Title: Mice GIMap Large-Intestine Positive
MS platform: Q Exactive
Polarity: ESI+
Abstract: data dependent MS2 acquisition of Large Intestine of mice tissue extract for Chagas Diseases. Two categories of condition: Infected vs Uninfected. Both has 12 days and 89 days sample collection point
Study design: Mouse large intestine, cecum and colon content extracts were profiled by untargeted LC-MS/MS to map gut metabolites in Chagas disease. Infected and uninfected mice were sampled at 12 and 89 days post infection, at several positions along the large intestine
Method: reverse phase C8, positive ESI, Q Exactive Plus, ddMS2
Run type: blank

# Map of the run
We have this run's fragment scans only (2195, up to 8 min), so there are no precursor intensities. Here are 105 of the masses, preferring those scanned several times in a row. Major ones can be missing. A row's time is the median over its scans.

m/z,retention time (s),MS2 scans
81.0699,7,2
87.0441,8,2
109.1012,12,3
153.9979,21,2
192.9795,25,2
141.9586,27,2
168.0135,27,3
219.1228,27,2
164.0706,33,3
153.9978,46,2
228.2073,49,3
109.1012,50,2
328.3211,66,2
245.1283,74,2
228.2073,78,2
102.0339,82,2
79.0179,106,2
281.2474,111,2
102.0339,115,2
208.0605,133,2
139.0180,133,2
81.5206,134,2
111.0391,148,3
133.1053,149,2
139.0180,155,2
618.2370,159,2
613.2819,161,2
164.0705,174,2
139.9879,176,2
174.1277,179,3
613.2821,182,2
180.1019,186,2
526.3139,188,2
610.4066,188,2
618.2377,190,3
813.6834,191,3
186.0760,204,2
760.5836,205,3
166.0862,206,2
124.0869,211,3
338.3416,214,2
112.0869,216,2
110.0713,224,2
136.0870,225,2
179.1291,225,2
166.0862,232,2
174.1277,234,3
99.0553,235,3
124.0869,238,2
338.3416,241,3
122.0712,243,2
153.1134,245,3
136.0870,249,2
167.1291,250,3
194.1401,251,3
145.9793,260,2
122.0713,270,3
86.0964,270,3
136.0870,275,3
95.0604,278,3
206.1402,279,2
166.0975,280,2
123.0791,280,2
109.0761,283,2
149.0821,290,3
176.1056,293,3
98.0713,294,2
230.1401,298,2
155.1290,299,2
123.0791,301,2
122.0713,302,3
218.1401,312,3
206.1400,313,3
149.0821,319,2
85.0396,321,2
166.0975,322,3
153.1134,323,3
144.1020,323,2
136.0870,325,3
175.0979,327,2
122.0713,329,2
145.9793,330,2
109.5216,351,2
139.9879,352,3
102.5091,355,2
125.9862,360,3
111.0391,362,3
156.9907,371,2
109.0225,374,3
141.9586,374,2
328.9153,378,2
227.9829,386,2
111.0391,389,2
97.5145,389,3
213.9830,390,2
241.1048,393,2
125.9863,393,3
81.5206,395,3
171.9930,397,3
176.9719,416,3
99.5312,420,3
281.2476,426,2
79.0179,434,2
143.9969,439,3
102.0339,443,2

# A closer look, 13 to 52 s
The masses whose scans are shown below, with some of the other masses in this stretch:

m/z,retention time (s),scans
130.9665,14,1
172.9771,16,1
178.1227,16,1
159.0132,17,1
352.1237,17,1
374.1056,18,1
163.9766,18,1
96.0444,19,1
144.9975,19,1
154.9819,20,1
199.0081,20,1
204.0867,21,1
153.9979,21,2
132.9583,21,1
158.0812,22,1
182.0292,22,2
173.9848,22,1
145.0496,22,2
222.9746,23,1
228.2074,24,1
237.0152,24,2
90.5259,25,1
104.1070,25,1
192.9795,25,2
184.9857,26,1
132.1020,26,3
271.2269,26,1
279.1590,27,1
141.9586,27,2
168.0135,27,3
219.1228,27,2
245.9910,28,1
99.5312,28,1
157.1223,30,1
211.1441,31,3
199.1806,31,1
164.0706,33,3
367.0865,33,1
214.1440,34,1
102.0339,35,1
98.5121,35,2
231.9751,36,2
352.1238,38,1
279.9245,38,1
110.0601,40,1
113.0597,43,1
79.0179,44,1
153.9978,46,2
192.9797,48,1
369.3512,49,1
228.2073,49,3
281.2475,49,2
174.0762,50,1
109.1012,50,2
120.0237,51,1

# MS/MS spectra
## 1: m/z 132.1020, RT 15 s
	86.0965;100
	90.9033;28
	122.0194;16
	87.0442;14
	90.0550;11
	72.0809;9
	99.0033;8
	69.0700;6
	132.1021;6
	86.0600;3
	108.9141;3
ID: Ion C6H14NO2+, likely [M+H]+ of C6H13NO2; structure open. Class: Carboxylic acids and derivatives.
Ranked candidates for C6H13NO2 [M+H]+: Leucine, CC(C)CC(N)C(=O)O, p=0.15; Isoleucine, CCC(C)C(N)C(=O)O, p=0.13; Norleucine, CCCCC(N)C(=O)O, p=0.03; not listed, p=0.69
Annotated peaks: 132.1021 = C6H14NO2+ (precursor); 90.0550 = C3H8NO2+ (C3H6 lost); 87.0442 = C4H7O2+ (C2H7N lost); 86.0965 = C5H12N+ (CH2O2 lost); 72.0809 = C4H10N+ (C2H4O2 lost); 69.0700 = C5H9+ (CH5NO2 lost)

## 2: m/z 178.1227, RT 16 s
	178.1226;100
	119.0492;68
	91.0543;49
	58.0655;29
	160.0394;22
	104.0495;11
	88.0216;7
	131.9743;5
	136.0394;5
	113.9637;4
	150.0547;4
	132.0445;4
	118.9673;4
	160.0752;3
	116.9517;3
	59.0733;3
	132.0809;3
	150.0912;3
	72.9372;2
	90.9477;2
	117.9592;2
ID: Ion formula C11H16NO+; adduct and structure open.
Ranked candidates for C11H16NO [M]+: trimethyl(phenacyl)azanium, C[N+](C)(C)CC(=O)c1ccccc1, p=0.31; not listed, p=0.69
Annotated peaks: 178.1226 = C11H16NO+ (precursor); 119.0492 = C8H7O+ (C3H9N lost); 104.0495 = C7H6N+ (C4H10O lost); 91.0543 = C7H7+ (C4H9NO lost); 58.0655 = C3H8N+ (C8H8O lost)

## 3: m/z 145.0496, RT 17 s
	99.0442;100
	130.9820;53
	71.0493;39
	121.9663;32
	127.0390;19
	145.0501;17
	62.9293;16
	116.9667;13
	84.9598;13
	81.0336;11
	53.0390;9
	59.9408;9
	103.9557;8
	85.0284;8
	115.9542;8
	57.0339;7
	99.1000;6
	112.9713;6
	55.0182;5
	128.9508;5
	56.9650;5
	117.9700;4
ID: Ion formula C6H9O4+; adduct and structure open.
Annotated peaks: 145.0501 = C6H9O4+ (precursor); 127.0390 = C6H7O3+ (H2O lost); 99.0442 = C5H7O2+ (CH2O2 lost); 85.0284 = C4H5O2+ (C2H4O2 lost); 81.0336 = C5H5O+ (CH2O2 + H2O lost); 71.0493 = C4H7O+ (C2H2O3 lost); 57.0339 = C3H5O+ (C3H4O3 lost); 55.0182 = C3H3O+ (C3H6O3 lost); 53.0390 = C4H5+ (C2H4O4 lost)

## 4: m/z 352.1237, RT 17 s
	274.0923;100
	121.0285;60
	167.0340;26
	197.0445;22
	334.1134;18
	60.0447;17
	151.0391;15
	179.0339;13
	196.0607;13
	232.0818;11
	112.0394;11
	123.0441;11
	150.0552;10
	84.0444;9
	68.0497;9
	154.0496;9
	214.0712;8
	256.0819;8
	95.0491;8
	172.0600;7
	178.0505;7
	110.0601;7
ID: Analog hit: Aceneuramic acid | CC(=O)NC(C(O)CC(=O)C(=O)O)C(O)C(O)C(O)CO | [M+H]+ | delta +42.0106 | +C2H2O. That gives C13H21NO10 ([M+H]+). Probably an acetyl group added; the site is not known.
Annotated peaks: 334.1134 = C13H20NO9+ (H2O lost); 274.0923 = C11H16NO7+ (C2H6O3 lost); 256.0819 = C11H14NO6+; 232.0818 = C9H14NO6+ (C4H8O4 lost); 214.0712 = C9H12NO5+ (C4H10O5 lost); 179.0339 = C9H7O4+; 178.0505 = C9H8NO3+; 172.0600 = C7H10NO4+ (C6H12O6 lost); 167.0340 = C8H7O4+; 154.0496 = C7H8NO3+ (C6H14O7 lost); 151.0391 = C8H7O3+; 150.0552 = C8H8NO2+; 123.0441 = C7H7O2+; 121.0285 = C7H5O2+; 112.0394 = C5H6NO2+; 110.0601 = C6H8NO+; 95.0491 = C6H7O+; 84.0444 = C4H6NO+; 68.0497 = C4H6N+; 60.0447 = C2H6NO+

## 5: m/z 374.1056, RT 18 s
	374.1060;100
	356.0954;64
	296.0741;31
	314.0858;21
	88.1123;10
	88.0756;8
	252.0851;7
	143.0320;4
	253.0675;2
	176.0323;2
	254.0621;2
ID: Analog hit: N-acetylneuraminate | CC(=O)NC1C(O)CC(O)(C(=O)O)OC1C(O)C(O)CO | [M+Na]+ | delta +42.0106 | +C2H2O. So [M+Na]+ of C13H21NO10. The formula is firmer than the structure.
Annotated peaks: 374.1060 = C13H21NNaO10+ (precursor); 356.0954 = C13H19NNaO9+ (H2O lost); 314.0858 = C11H17NNaO8+ (C2H4O2 lost); 296.0741 = C11H15NNaO7+ (C2H6O3 lost); 253.0675 = C10H14NaO6+ (C3H7NO4 lost); 252.0851 = C10H15NNaO5+ (C3H6O5 lost); 176.0323 = C7H7NNaO3+ (C6H14O7 lost); 143.0320 = C4H8NaO4+

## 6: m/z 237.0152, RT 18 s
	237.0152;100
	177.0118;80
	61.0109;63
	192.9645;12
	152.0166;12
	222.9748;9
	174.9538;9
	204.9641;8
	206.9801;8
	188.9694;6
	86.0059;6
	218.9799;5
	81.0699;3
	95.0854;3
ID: Ion C10H9N2OS2+, likely [M+H]+ of C10H8N2OS2; structure open. Class: Benzothiazoles.
Ranked candidates for C10H8N2OS2 [M+H]+: 2-(4,5-dihydro-1,3-thiazol-2-yl)-1,3-benzothiazol-6-ol, Oc1ccc2nc(C3=NCCS3)sc2c1, p=0.16; 2-(4,5-dihydro-1,3-thiazol-2-yl)-1,3-benzothiazol-4-ol, Oc1cccc2sc(C3=NCCS3)nc12, p=0.05; 2-(4,5-dihydro-1,3-thiazol-2-yl)-1,2-benzothiazol-3-one, O=c1c2ccccc2sn1C1=NCCS1, p=0.05; Oc1cccc2nc(C3=NCCS3)sc12 (in silico), p=0.03; not listed, p=0.71
Annotated peaks: 237.0152 = C10H9N2OS2+ (precursor); 177.0118 = C8H5N2OS+ (C2H4S lost); 152.0166 = C7H6NOS+ (C3H3NS lost); 86.0059 = C3H4NS+ (C7H5NOS lost); 61.0109 = C2H5S+ (C8H4N2OS lost)

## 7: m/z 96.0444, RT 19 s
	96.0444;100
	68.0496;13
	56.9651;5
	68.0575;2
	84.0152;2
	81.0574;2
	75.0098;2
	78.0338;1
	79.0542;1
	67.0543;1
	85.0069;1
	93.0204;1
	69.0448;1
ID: Ion formula C5H6NO+; adduct and structure open. May be an in-source fragment.
Annotated peaks: 96.0444 = C5H6NO+ (precursor); 78.0338 = C5H4N+ (H2O lost); 68.0496 = C4H6N+ (CO lost)

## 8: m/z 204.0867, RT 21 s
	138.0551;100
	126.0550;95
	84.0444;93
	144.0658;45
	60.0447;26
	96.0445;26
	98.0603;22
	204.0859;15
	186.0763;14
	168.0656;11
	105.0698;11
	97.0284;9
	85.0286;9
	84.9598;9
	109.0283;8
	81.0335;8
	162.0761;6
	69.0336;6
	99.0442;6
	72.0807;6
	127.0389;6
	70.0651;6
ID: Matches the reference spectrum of N-acetylglucosamine. Formula C8H15NO6, ion [M+H-H2O]+, structure CC(=O)NC1C(O)OC(CO)C(O)C1O. The spectrum does not separate it from N-Acetyl-D-Mannosamine (CC(=O)NC(C=O)C(O)C(O)C(O)CO).
Annotated peaks: 204.0859 = C8H14NO5+ (precursor); 186.0763 = C8H12NO4+ (H2O lost); 168.0656 = C8H10NO3+ (2 H2O lost); 162.0761 = C6H12NO4+ (C2H2O lost); 144.0658 = C6H10NO3+ (C2H4O2 lost); 138.0551 = C7H8NO2+; 127.0389 = C6H7O3+ (C2H7NO2 lost); 126.0550 = C6H8NO2+ (C2H6O3 lost); 109.0283 = C6H5O2+; 99.0442 = C5H7O2+ (C3H7NO3 lost); 98.0603 = C5H8NO+ (C3H6O4 lost); 97.0284 = C5H5O2+ (C3H9NO3 lost); 96.0445 = C5H6NO+ (C3H8O4 lost); 85.0286 = C4H5O2+ (C4H9NO3 lost); 84.0444 = C4H6NO+ (C4H8O4 lost); 81.0335 = C5H5O+ (C3H9NO4 lost); 70.0651 = C4H8N+ (C4H6O5 lost); 69.0336 = C4H5O+ (C4H9NO4 lost); 60.0447 = C2H6NO+ (C6H8O4 lost)

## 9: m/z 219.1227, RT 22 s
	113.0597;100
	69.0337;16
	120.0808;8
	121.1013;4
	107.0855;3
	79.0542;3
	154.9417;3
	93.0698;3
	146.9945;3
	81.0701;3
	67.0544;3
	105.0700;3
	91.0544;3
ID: Ion C10H19O5+, likely [M+H]+ of C10H18O5; structure open.
Annotated peaks: 113.0597 = C6H9O2+ (C4H10O3 lost); 69.0337 = C4H5O+ (C6H14O4 lost)

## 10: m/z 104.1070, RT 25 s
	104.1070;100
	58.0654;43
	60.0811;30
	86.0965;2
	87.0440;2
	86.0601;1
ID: Ion formula C5H14NO+; adduct and structure open. Class: Organonitrogen compounds.
Annotated peaks: 104.1070 = C5H14NO+ (precursor); 86.0965 = C5H12N+ (H2O lost); 60.0811 = C3H10N+ (C2H4O lost); 58.0654 = C3H8N+ (C2H6O lost)

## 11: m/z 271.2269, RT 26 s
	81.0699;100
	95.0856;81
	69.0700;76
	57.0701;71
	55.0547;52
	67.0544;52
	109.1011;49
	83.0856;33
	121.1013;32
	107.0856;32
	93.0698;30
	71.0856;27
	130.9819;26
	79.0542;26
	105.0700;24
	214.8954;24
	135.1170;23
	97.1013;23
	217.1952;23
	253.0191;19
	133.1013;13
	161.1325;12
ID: Ion formula C16H31O3+; adduct and structure open.
Annotated peaks: 217.1952 = C16H25+ (3 H2O lost); 135.1170 = C10H15+; 133.1013 = C10H13+; 121.1013 = C9H13+; 109.1011 = C8H13+ (C8H18O3 lost); 107.0856 = C8H11+; 105.0700 = C8H9+; 97.1013 = C7H13+ (C9H18O3 lost); 95.0856 = C7H11+ (C9H20O3 lost); 93.0698 = C7H9+; 83.0856 = C6H11+ (C10H20O3 lost); 81.0699 = C6H9+ (C10H22O3 lost); 79.0542 = C6H7+; 71.0856 = C5H11+; 69.0700 = C5H9+; 67.0544 = C5H7+; 57.0701 = C4H9+; 55.0547 = C4H7+

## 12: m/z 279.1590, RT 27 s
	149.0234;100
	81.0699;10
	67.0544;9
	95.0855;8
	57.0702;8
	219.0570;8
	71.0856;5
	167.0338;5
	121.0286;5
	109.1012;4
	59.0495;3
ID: Ion C16H23O4+, likely [M+H]+ of C16H22O4; structure open. Class: Benzene and substituted derivatives.
Annotated peaks: 167.0338 = C8H7O4+ (C8H16 lost); 149.0234 = C8H5O3+ (C8H18O lost); 121.0286 = C7H5O2+ (C9H18O2 lost); 109.1012 = C8H13+ (C8H10O4 lost); 95.0855 = C7H11+ (C9H12O4 lost); 81.0699 = C6H9+ (C10H14O4 lost); 71.0856 = C5H11+; 67.0544 = C5H7+; 57.0702 = C4H9+

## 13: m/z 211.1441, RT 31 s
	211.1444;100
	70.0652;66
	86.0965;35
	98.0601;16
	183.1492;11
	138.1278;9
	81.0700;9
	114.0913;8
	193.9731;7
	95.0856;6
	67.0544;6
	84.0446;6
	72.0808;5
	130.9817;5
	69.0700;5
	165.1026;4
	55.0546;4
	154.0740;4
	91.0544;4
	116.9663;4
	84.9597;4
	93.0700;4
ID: C11H18N2O2, [M+H]+: Cyclo(proline-leucine) or an isomer (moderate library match). CC(C)CC1NC(=O)C2CCCN2C1=O.
Annotated peaks: 211.1444 = C11H19N2O2+ (precursor); 183.1492 = C10H19N2O+ (CO lost); 138.1278 = C9H16N+ (C2H3NO2 lost); 114.0913 = C6H12NO+ (C5H7NO lost); 98.0601 = C5H8NO+ (C6H11NO lost); 86.0965 = C5H12N+ (C6H7NO2 lost); 70.0652 = C4H8N+ (C7H11NO2 lost)

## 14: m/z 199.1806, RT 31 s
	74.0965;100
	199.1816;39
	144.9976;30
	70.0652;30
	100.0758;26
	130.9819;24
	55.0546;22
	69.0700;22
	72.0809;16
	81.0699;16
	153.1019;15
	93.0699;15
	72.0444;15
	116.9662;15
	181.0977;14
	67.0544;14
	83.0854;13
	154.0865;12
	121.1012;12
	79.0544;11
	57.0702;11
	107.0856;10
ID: Ion C11H23N2O+, likely [M+H]+ of C11H22N2O; structure open. Class: Organic carbonic acids and derivatives. This scan alone may not settle the call.
Ranked candidates for C11H22N2O [M+H]+: 3-cyclohexyl-1,1-diethylurea, CCN(CC)C(=O)NC1CCCCC1, p=0.18; not listed, p=0.82
Annotated peaks: 199.1816 = C11H23N2O+ (precursor); 121.1012 = C9H13+; 107.0856 = C8H11+; 100.0758 = C5H10NO+ (C6H13N lost); 93.0699 = C7H9+; 83.0854 = C6H11+ (C5H12N2O lost); 81.0699 = C6H9+ (C5H14N2O lost); 79.0544 = C6H7+; 74.0965 = C4H12N+ (C7H11NO lost); 72.0809 = C4H10N+ (C7H13NO lost); 72.0444 = C3H6NO+ (C8H17N lost); 70.0652 = C4H8N+ (C7H15NO lost); 69.0700 = C5H9+ (C6H14N2O lost); 67.0544 = C5H7+ (C6H16N2O lost); 57.0702 = C4H9+ (C7H14N2O lost); 55.0546 = C4H7+ (C7H16N2O lost)

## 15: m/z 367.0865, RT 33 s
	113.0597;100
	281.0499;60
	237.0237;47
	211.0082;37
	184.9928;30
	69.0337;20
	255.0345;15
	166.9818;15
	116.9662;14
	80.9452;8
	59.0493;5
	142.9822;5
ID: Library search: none. No confident formula. Fragments with one fitting formula: 113.0597 C6H9O2+, 69.0337 C4H5O+, 59.0493 C3H7O+.

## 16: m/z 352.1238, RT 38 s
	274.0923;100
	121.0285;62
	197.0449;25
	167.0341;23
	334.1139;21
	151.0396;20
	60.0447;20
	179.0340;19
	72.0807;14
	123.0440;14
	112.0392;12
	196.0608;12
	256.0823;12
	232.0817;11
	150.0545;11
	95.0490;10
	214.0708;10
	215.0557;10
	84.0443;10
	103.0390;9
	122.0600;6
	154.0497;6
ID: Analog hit: Aceneuramic acid | CC(=O)NC(C(O)CC(=O)C(=O)O)C(O)C(O)C(O)CO | [M+H]+ | delta +42.0106 | +C2H2O. That gives C13H21NO10 ([M+H]+). Suggests an acetyl group added.
Annotated peaks: 334.1139 = C13H20NO9+ (H2O lost); 274.0923 = C11H16NO7+ (C2H6O3 lost); 256.0823 = C11H14NO6+; 232.0817 = C9H14NO6+ (C4H8O4 lost); 215.0557 = C9H11O6+ (C4H11NO4 lost); 214.0708 = C9H12NO5+ (C4H10O5 lost); 179.0340 = C9H7O4+; 167.0341 = C8H7O4+; 154.0497 = C7H8NO3+ (C6H14O7 lost); 151.0396 = C8H7O3+; 150.0545 = C8H8NO2+; 123.0440 = C7H7O2+; 122.0600 = C7H8NO+; 121.0285 = C7H5O2+; 112.0392 = C5H6NO2+; 103.0390 = C4H7O3+; 95.0490 = C6H7O+; 84.0443 = C4H6NO+; 60.0447 = C2H6NO+

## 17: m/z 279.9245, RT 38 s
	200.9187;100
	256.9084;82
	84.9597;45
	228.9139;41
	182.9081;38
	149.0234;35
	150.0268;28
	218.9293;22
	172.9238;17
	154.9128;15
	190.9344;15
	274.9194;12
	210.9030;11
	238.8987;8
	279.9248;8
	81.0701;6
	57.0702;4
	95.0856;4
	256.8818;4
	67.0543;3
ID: Likely inorganic or metal-containing ion.

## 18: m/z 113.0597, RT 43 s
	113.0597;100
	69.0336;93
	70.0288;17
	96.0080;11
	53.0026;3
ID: Ion formula C6H9O2+; adduct and structure open. Class: Carboxylic acids and derivatives.
Ranked candidates for C6H10O3 [M+H-H2O]+: (Hydroxyethyl)methacrylate, C=C(C)C(=O)OCCO, p=0.30; not listed, p=0.70
Annotated peaks: 113.0597 = C6H9O2+ (precursor); 69.0336 = C4H5O+ (C2H4O lost)

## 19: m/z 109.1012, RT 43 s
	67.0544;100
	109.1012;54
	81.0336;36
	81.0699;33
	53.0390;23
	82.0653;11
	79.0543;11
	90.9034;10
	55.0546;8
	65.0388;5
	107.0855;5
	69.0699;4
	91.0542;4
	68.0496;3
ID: Ion formula C8H13+; adduct and structure open.
Annotated peaks: 109.1012 = C8H13+ (precursor); 81.0699 = C6H9+ (C2H4 lost); 79.0543 = C6H7+ (C2H6 lost); 67.0544 = C5H7+ (C3H6 lost); 65.0388 = C5H5+ (C3H8 lost); 55.0546 = C4H7+ (C4H6 lost); 53.0390 = C4H5+ (C4H8 lost)

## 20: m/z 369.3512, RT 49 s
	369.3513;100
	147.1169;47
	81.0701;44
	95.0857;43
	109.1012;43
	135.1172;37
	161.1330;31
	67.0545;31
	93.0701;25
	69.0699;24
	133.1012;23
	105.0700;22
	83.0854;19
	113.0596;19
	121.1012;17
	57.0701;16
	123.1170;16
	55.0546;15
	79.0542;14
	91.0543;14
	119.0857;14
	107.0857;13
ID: Ion formula C27H45+; adduct and structure open. Class: Steroids and steroid derivatives.
Annotated peaks: 369.3513 = C27H45+ (precursor); 161.1330 = C12H17+; 147.1169 = C11H15+; 135.1172 = C10H15+; 133.1012 = C10H13+; 123.1170 = C9H15+; 121.1012 = C9H13+; 119.0857 = C9H11+; 109.1012 = C8H13+; 107.0857 = C8H11+; 105.0700 = C8H9+; 95.0857 = C7H11+; 93.0701 = C7H9+; 91.0543 = C7H7+; 83.0854 = C6H11+; 81.0701 = C6H9+; 79.0542 = C6H7+; 69.0699 = C5H9+; 67.0545 = C5H7+; 57.0701 = C4H9+; 55.0546 = C4H7+

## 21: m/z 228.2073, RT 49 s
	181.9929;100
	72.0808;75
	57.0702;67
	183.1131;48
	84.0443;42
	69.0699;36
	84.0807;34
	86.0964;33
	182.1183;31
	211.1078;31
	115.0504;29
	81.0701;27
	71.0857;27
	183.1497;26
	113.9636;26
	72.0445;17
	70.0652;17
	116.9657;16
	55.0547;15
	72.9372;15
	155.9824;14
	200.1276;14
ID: Best ion formula, uncertain: C12H26N3O+. This spectrum alone may not be enough to confirm it.
Annotated peaks: 183.1497 = C10H19N2O+ (C2H7N lost); 86.0964 = C5H12N+ (C7H14N2O lost); 84.0807 = C5H10N+ (C7H16N2O lost); 84.0443 = C4H6NO+ (C8H20N2 lost); 81.0701 = C6H9+ (C6H17N3O lost); 72.0808 = C4H10N+ (C8H16N2O lost); 72.0445 = C3H6NO+ (C9H20N2 lost); 71.0857 = C5H11+ (C7H15N3O lost); 70.0652 = C4H8N+ (C8H18N2O lost); 69.0699 = C5H9+ (C7H17N3O lost); 57.0702 = C4H9+ (C8H17N3O lost); 55.0547 = C4H7+ (C8H19N3O lost)

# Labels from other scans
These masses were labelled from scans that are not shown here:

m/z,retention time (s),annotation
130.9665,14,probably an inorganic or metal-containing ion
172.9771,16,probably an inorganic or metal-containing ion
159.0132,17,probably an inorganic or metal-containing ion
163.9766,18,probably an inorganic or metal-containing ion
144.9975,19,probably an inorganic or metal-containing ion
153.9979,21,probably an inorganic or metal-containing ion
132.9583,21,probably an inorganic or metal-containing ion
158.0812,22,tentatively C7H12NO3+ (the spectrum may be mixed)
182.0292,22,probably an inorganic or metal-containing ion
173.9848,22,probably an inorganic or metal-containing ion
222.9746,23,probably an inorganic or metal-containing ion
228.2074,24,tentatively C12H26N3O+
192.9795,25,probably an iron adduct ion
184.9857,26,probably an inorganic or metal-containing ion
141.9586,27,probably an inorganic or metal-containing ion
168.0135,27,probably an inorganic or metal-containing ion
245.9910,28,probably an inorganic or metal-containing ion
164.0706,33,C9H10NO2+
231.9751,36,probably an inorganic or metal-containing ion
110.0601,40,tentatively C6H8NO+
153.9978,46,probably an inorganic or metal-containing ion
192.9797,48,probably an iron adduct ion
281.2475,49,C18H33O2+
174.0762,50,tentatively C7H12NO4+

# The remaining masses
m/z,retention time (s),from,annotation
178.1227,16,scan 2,C11H16NO+
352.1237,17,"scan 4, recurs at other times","probably C13H21NO10 [M+H]+ (perhaps background, or a peak's tail)"
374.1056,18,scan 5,probably C13H21NO10 [M+Na]+
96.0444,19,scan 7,C5H6NO+
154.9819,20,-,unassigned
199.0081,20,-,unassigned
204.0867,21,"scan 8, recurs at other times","putatively N-acetylglucosamine or an isomer, C8H15NO6 [M+H-H2O]+ (perhaps background, or a peak's tail)"
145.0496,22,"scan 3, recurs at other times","C6H9O4+ (perhaps background, or a peak's tail)"
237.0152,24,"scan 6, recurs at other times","probably C10H8N2OS2 [M+H]+ (perhaps background, or a peak's tail)"
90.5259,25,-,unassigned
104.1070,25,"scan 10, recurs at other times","C5H14NO+ (perhaps background, or a peak's tail)"
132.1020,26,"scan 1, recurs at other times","probably C6H13NO2 [M+H]+ (perhaps background, or a peak's tail)"
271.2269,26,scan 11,C16H31O3+
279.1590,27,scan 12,probably C16H22O4 [M+H]+
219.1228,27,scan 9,probably C10H18O5 [M+H]+
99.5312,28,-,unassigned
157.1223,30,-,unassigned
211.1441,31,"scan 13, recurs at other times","tentatively Cyclo(proline-leucine) or an isomer, C11H18N2O2 [M+H]+ (perhaps background, or a peak's tail)"
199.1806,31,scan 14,probably C11H22N2O [M+H]+
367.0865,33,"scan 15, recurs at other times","unassigned (perhaps background, or a peak's tail)"
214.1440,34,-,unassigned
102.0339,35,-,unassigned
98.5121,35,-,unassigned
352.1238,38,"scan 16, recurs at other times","probably C13H21NO10 [M+H]+ (perhaps background, or a peak's tail)"
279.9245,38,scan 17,probably an inorganic or metal-containing ion
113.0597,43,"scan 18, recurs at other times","C6H9O2+ (perhaps background, or a peak's tail)"
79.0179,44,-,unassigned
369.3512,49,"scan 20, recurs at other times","C27H45+ (perhaps background, or a peak's tail)"
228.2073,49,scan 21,tentatively C12H26N3O+
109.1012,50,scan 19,C8H13+
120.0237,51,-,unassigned